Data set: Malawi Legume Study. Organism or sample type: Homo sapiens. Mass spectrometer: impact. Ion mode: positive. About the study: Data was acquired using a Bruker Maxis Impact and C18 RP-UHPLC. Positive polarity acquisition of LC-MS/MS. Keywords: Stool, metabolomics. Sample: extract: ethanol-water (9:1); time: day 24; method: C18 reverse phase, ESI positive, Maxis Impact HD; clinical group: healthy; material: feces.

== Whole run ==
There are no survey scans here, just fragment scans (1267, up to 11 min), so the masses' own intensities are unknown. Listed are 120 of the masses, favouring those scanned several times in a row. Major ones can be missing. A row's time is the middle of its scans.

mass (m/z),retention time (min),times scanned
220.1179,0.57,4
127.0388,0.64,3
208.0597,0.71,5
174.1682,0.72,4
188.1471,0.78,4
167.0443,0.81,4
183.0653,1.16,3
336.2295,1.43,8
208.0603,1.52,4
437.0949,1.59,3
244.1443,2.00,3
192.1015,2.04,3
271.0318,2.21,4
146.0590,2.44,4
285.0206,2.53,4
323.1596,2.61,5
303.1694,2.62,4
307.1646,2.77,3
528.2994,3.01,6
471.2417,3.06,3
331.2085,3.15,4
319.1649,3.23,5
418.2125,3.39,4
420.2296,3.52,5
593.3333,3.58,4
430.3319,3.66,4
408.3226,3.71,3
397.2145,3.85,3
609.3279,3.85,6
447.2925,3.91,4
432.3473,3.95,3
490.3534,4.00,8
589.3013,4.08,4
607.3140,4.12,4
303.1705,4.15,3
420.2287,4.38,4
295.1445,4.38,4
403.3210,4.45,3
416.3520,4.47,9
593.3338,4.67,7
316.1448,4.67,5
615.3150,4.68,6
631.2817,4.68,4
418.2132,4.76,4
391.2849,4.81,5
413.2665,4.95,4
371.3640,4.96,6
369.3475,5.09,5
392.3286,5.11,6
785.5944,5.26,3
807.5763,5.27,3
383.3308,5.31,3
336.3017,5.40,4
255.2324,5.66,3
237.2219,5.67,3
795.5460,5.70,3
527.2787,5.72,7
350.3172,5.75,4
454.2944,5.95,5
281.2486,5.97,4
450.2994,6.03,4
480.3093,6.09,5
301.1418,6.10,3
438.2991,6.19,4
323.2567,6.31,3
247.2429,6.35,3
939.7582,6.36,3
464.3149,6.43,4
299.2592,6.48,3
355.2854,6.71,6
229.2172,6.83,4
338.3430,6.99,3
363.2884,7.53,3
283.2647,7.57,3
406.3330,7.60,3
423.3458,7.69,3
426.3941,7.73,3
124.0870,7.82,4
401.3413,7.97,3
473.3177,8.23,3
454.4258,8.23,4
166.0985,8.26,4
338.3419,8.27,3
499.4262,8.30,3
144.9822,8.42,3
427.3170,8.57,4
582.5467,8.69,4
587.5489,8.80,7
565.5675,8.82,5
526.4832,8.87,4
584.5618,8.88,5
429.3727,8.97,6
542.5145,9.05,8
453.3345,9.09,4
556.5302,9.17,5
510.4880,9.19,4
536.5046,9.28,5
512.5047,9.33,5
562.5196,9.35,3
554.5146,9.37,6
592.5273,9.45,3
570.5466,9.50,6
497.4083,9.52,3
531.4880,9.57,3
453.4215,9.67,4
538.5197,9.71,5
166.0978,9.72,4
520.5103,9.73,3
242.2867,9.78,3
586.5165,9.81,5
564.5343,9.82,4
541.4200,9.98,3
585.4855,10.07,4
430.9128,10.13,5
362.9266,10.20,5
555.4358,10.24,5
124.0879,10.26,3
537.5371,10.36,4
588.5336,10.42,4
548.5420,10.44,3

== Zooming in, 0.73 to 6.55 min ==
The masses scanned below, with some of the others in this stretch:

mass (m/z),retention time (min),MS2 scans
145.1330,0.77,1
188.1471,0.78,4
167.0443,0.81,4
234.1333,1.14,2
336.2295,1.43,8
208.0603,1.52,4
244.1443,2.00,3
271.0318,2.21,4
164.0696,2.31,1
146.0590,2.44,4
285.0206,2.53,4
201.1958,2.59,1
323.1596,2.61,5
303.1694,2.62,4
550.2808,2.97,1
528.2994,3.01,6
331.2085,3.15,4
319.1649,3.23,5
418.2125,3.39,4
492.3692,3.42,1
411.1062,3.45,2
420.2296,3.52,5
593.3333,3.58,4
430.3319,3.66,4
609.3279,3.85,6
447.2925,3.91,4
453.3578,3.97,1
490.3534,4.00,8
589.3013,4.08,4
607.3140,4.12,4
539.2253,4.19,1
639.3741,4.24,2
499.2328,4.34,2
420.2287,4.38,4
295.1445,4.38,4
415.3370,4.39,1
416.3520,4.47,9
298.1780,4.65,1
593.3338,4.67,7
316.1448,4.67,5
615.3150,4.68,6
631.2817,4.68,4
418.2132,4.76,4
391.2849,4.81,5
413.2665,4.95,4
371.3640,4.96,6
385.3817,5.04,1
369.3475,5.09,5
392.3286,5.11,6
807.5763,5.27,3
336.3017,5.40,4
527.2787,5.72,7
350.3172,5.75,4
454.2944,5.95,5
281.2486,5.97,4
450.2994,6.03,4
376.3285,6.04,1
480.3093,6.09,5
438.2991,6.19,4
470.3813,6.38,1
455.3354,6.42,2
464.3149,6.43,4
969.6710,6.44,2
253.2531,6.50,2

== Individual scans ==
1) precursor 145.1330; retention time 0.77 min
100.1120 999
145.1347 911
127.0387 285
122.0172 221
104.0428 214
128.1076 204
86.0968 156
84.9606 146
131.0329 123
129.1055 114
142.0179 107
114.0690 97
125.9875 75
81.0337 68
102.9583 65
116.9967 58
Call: Ion C7H17N2O+, likely [M+H]+ of C7H16N2O; structure open.
Annotated peaks:
- 86.0968 = C5H12N+
- 100.1120 = C6H14N+
- 128.1076 = C7H14NO+
- 145.1347 = C7H17N2O+ precursor
Ranked candidates for C7H16N2O [M+H]+:
- Milacemide, CCCCCNCC(N)=O (0.39)
- other (0.61)

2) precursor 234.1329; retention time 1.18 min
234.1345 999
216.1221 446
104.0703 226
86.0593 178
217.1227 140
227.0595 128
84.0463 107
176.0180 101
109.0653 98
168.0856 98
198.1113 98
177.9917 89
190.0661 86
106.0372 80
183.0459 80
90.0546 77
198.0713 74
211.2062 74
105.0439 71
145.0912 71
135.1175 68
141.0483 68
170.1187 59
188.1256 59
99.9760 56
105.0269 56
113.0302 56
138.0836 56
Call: Ion formula probably C10H20NO5+.

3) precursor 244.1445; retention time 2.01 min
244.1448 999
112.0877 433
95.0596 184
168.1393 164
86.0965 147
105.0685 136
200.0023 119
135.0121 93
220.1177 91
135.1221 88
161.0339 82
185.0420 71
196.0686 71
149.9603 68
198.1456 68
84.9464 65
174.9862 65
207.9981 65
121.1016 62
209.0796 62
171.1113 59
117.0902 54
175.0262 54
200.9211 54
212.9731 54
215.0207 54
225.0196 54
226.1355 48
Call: Ion C14H18N3O+, likely [M+H]+ of C14H17N3O; structure open.

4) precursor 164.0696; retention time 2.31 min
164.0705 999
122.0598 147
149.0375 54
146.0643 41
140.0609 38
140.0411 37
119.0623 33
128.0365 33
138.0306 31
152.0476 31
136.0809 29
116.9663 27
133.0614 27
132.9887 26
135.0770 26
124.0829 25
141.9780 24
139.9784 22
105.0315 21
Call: Ion formula probably C9H10NO2+. This scan alone may not settle the call.

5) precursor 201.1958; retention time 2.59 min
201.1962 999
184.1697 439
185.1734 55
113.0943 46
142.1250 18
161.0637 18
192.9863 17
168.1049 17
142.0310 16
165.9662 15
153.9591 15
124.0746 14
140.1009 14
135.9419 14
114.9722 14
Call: Ion C11H25N2O+, likely [M+H]+ of C11H24N2O; structure open. This scan alone may not settle the call.
Annotated peaks:
- 184.1697 = C11H22NO+
- 201.1962 = C11H25N2O+ precursor

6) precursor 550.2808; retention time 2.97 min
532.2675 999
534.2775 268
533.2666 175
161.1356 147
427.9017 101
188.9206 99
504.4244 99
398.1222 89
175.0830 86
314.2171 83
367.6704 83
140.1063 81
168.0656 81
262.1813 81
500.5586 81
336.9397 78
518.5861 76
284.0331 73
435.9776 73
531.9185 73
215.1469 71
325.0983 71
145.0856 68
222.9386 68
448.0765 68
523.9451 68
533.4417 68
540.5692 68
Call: Ion formula probably C27H45NNaO7S+. This ion alone may not settle the call.
Annotated peaks:
- 140.1063 = C8H14NO+
- 145.0856 = C7H13O3+
- 161.1356 = C9H21S+
- 168.0656 = C8H10NO3+
- 215.1469 = C12H23OS+
- 262.1813 = C16H24NO2+
- 398.1222 = C16H25NNaO7S+
- 532.2675 = C27H43NNaO6S+

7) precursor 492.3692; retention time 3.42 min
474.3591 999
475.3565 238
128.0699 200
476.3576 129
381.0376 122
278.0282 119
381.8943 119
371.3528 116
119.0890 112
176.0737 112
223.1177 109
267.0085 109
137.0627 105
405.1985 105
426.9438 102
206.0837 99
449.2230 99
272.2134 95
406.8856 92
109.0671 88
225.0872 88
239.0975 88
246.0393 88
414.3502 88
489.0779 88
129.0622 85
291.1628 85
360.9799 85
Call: Ion formula probably C29H50NO5+.

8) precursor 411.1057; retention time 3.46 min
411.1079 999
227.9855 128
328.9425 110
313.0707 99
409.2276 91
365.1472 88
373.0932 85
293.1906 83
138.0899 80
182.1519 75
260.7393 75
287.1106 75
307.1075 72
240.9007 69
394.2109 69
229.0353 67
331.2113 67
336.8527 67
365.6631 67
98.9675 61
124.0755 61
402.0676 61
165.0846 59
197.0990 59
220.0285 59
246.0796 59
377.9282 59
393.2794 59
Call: Ion formula probably C20H20NaO8+.

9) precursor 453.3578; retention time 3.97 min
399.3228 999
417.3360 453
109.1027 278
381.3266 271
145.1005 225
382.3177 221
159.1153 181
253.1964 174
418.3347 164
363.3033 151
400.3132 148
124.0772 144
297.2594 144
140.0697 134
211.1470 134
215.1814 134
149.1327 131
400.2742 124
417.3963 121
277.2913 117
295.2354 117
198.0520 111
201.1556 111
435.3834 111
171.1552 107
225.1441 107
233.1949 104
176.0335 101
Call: Precursor loses 2 H2O to 417.3360. Fragments with one fitting formula: 149.1327 C11H17+, 145.1005 C11H13+.

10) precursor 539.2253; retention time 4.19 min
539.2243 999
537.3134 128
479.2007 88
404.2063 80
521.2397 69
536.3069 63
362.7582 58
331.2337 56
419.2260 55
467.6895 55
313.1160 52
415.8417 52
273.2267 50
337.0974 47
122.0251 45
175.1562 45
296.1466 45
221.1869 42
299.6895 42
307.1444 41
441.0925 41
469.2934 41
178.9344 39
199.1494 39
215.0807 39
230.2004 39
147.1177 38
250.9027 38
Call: Composition C28H36NaO9+; not identified further. This ion alone may not settle the call.

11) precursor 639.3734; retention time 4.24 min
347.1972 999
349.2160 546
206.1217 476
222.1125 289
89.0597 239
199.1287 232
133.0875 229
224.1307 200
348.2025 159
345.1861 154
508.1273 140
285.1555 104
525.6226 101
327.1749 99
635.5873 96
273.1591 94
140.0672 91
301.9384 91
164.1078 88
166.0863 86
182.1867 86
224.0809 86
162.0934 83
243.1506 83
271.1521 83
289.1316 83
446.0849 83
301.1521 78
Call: Fragments with one fitting formula: 164.1078 C10H14NO+, 89.0597 C4H9O2+. Often a marker: 89.0597 (polyethylene glycol unit); isomers are possible.

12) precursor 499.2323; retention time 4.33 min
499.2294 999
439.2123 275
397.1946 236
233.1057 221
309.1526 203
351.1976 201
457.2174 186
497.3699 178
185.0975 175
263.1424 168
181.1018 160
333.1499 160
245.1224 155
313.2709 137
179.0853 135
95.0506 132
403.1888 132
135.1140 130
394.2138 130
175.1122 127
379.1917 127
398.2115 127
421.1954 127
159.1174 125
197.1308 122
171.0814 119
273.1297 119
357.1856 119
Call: Ion formula probably C28H35O8+.

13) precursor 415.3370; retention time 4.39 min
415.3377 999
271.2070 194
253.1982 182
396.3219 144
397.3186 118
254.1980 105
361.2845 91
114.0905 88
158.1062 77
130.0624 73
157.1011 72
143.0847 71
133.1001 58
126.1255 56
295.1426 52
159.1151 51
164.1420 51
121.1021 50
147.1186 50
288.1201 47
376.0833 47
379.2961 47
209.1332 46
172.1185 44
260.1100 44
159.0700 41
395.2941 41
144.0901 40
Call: Fragments with one fitting formula: 172.1185 C6H14N5O+, 157.1011 C12H13+, 121.1021 C9H13+.

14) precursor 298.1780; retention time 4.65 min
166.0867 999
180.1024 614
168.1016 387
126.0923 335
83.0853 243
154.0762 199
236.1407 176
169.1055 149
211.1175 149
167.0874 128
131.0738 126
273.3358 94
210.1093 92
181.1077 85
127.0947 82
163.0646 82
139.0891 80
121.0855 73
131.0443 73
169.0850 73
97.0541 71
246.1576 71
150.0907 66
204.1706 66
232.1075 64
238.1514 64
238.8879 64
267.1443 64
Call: Fragments with one fitting formula: 126.0923 C7H12NO+, 121.0855 C5H13O3+, 83.0853 C6H11+.

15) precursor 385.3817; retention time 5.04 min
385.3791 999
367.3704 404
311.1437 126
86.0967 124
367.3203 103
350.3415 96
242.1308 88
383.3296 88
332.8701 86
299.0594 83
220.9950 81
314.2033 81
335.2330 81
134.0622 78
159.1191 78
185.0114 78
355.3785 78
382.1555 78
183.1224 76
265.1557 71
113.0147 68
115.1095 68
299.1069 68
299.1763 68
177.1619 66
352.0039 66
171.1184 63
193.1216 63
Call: Ion formula probably C23H49N2O2+. This scan alone may not settle the call.

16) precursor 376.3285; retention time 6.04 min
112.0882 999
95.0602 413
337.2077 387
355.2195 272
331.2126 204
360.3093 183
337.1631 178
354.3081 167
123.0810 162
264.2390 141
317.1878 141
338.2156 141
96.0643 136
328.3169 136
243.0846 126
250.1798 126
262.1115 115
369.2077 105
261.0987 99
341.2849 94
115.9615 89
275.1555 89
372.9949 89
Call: Fragments with one fitting formula: 123.0810 C8H11O+, 95.0602 C5H7N2+.

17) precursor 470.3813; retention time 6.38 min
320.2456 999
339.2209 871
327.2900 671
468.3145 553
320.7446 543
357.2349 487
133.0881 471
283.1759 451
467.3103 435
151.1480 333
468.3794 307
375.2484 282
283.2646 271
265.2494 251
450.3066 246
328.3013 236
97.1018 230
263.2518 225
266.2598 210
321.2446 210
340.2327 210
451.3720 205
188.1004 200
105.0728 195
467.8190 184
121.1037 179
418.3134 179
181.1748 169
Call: Fragments with one fitting formula: 151.1480 C11H19+, 97.1018 C7H13+.

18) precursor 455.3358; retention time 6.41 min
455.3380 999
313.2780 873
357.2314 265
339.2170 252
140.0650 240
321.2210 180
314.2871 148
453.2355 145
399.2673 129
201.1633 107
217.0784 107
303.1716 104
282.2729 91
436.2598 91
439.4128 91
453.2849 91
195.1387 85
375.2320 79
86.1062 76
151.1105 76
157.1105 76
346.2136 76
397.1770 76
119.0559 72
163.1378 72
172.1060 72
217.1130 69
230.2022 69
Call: Ion formula probably C24H48NaO6+. This scan alone may not settle the call.

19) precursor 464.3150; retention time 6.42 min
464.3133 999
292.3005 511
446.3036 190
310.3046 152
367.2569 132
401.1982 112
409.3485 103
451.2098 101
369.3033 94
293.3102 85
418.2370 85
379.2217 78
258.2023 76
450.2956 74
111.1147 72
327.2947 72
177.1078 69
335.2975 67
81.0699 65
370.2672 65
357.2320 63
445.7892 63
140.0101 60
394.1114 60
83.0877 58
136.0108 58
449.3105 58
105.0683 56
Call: Composition C23H47NO6P+; not identified further. This scan alone may not settle the call.

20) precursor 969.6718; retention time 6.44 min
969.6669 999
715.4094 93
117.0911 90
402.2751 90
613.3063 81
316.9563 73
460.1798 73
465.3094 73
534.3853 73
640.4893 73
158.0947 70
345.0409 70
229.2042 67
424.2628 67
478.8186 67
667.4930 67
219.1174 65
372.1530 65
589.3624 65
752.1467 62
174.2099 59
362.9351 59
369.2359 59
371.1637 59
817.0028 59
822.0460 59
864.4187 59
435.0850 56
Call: Ion formula probably C48H98NaO17+. This ion alone may not settle the call.

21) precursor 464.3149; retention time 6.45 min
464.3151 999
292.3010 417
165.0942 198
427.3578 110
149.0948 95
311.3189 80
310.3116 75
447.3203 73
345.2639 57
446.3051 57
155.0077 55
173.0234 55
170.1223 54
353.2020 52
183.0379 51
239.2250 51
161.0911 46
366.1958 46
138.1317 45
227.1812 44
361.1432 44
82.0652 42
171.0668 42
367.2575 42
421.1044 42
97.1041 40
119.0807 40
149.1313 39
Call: Composition C23H47NO6P+; not identified further. This scan alone may not settle the call.

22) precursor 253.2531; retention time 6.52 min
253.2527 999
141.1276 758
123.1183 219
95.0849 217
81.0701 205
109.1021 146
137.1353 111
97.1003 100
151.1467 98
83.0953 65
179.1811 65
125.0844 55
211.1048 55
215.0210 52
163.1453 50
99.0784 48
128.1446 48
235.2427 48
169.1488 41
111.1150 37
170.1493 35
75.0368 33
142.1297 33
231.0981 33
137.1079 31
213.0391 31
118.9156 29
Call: Composition C17H33O+; not identified further. This scan alone may not settle the call.
Annotated peaks:
- 81.0701 = C6H9+
- 95.0849 = C7H11+
- 97.1003 = C7H13+
- 109.1021 = C8H13+
- 141.1276 = C9H17O+
- 235.2427 = C17H31+
- 253.2527 = C17H33O+ precursor

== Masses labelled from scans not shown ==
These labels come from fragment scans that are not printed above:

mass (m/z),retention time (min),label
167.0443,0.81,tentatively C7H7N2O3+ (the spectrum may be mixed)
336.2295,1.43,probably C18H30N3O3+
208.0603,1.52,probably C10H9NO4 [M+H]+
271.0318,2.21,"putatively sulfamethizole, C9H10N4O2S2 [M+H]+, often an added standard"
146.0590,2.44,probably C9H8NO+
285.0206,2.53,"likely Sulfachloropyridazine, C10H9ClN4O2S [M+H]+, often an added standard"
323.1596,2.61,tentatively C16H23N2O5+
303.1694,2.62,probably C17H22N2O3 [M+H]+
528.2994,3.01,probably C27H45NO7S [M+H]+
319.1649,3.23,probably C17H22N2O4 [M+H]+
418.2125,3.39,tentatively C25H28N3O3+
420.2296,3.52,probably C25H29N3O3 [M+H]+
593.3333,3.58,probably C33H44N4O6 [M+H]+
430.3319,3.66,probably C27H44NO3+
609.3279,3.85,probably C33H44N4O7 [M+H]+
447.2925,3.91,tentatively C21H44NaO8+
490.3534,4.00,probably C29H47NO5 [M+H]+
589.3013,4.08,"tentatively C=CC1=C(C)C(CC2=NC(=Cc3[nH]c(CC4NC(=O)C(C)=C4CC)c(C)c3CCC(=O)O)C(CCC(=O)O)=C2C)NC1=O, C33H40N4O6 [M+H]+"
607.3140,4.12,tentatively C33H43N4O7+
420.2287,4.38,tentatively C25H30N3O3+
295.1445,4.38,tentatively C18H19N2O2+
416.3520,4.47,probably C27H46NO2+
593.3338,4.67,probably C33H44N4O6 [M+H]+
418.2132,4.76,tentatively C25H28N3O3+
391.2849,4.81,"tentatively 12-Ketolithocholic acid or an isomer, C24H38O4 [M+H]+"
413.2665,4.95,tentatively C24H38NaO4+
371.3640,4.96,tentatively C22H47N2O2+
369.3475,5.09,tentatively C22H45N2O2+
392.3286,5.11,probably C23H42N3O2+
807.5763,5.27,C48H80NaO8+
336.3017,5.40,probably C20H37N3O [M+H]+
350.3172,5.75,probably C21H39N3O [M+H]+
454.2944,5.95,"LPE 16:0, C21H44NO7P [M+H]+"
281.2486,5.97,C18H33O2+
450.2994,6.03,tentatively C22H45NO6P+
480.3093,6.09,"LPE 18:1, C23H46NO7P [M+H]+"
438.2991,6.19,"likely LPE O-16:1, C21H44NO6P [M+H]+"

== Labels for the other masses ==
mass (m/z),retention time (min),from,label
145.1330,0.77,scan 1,probably C7H16N2O [M+H]+
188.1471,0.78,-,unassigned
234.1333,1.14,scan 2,tentatively C10H20NO5+
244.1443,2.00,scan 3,probably C14H17N3O [M+H]+
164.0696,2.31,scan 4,tentatively C9H10NO2+
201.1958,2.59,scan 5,probably C11H24N2O [M+H]+
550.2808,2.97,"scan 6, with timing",probably [M+Na]+ of the molecule that gives 528.2994 (C27H45NO7S)
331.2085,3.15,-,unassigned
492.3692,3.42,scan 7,tentatively C29H50NO5+
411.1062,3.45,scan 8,tentatively C20H20NaO8+
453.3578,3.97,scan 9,unassigned
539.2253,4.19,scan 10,probably C28H36NaO9+
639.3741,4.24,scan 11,unassigned
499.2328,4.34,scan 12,tentatively C28H35O8+
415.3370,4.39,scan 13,unassigned
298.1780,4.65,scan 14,unassigned
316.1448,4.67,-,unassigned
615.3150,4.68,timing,probably [M+Na]+ of the molecule that gives 593.3338 (C33H44N4O6)
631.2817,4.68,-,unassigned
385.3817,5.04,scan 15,tentatively C23H49N2O2+
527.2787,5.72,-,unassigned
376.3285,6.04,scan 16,unassigned
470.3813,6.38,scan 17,unassigned
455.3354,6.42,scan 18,tentatively C24H48NaO6+
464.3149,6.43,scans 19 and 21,probably C23H47NO6P+
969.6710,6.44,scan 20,tentatively C48H98NaO17+
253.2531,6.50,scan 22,probably C17H33O+

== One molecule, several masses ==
- At 3.01 min, 2 masses probably come from one molecule, C27H45NO7S: 528.2994 [M+H]+ and 550.2808 [M+Na]+.
- At 4.67 min, 2 masses probably come from one molecule, C33H44N4O6: 593.3338 [M+H]+ and 615.3150 [M+Na]+.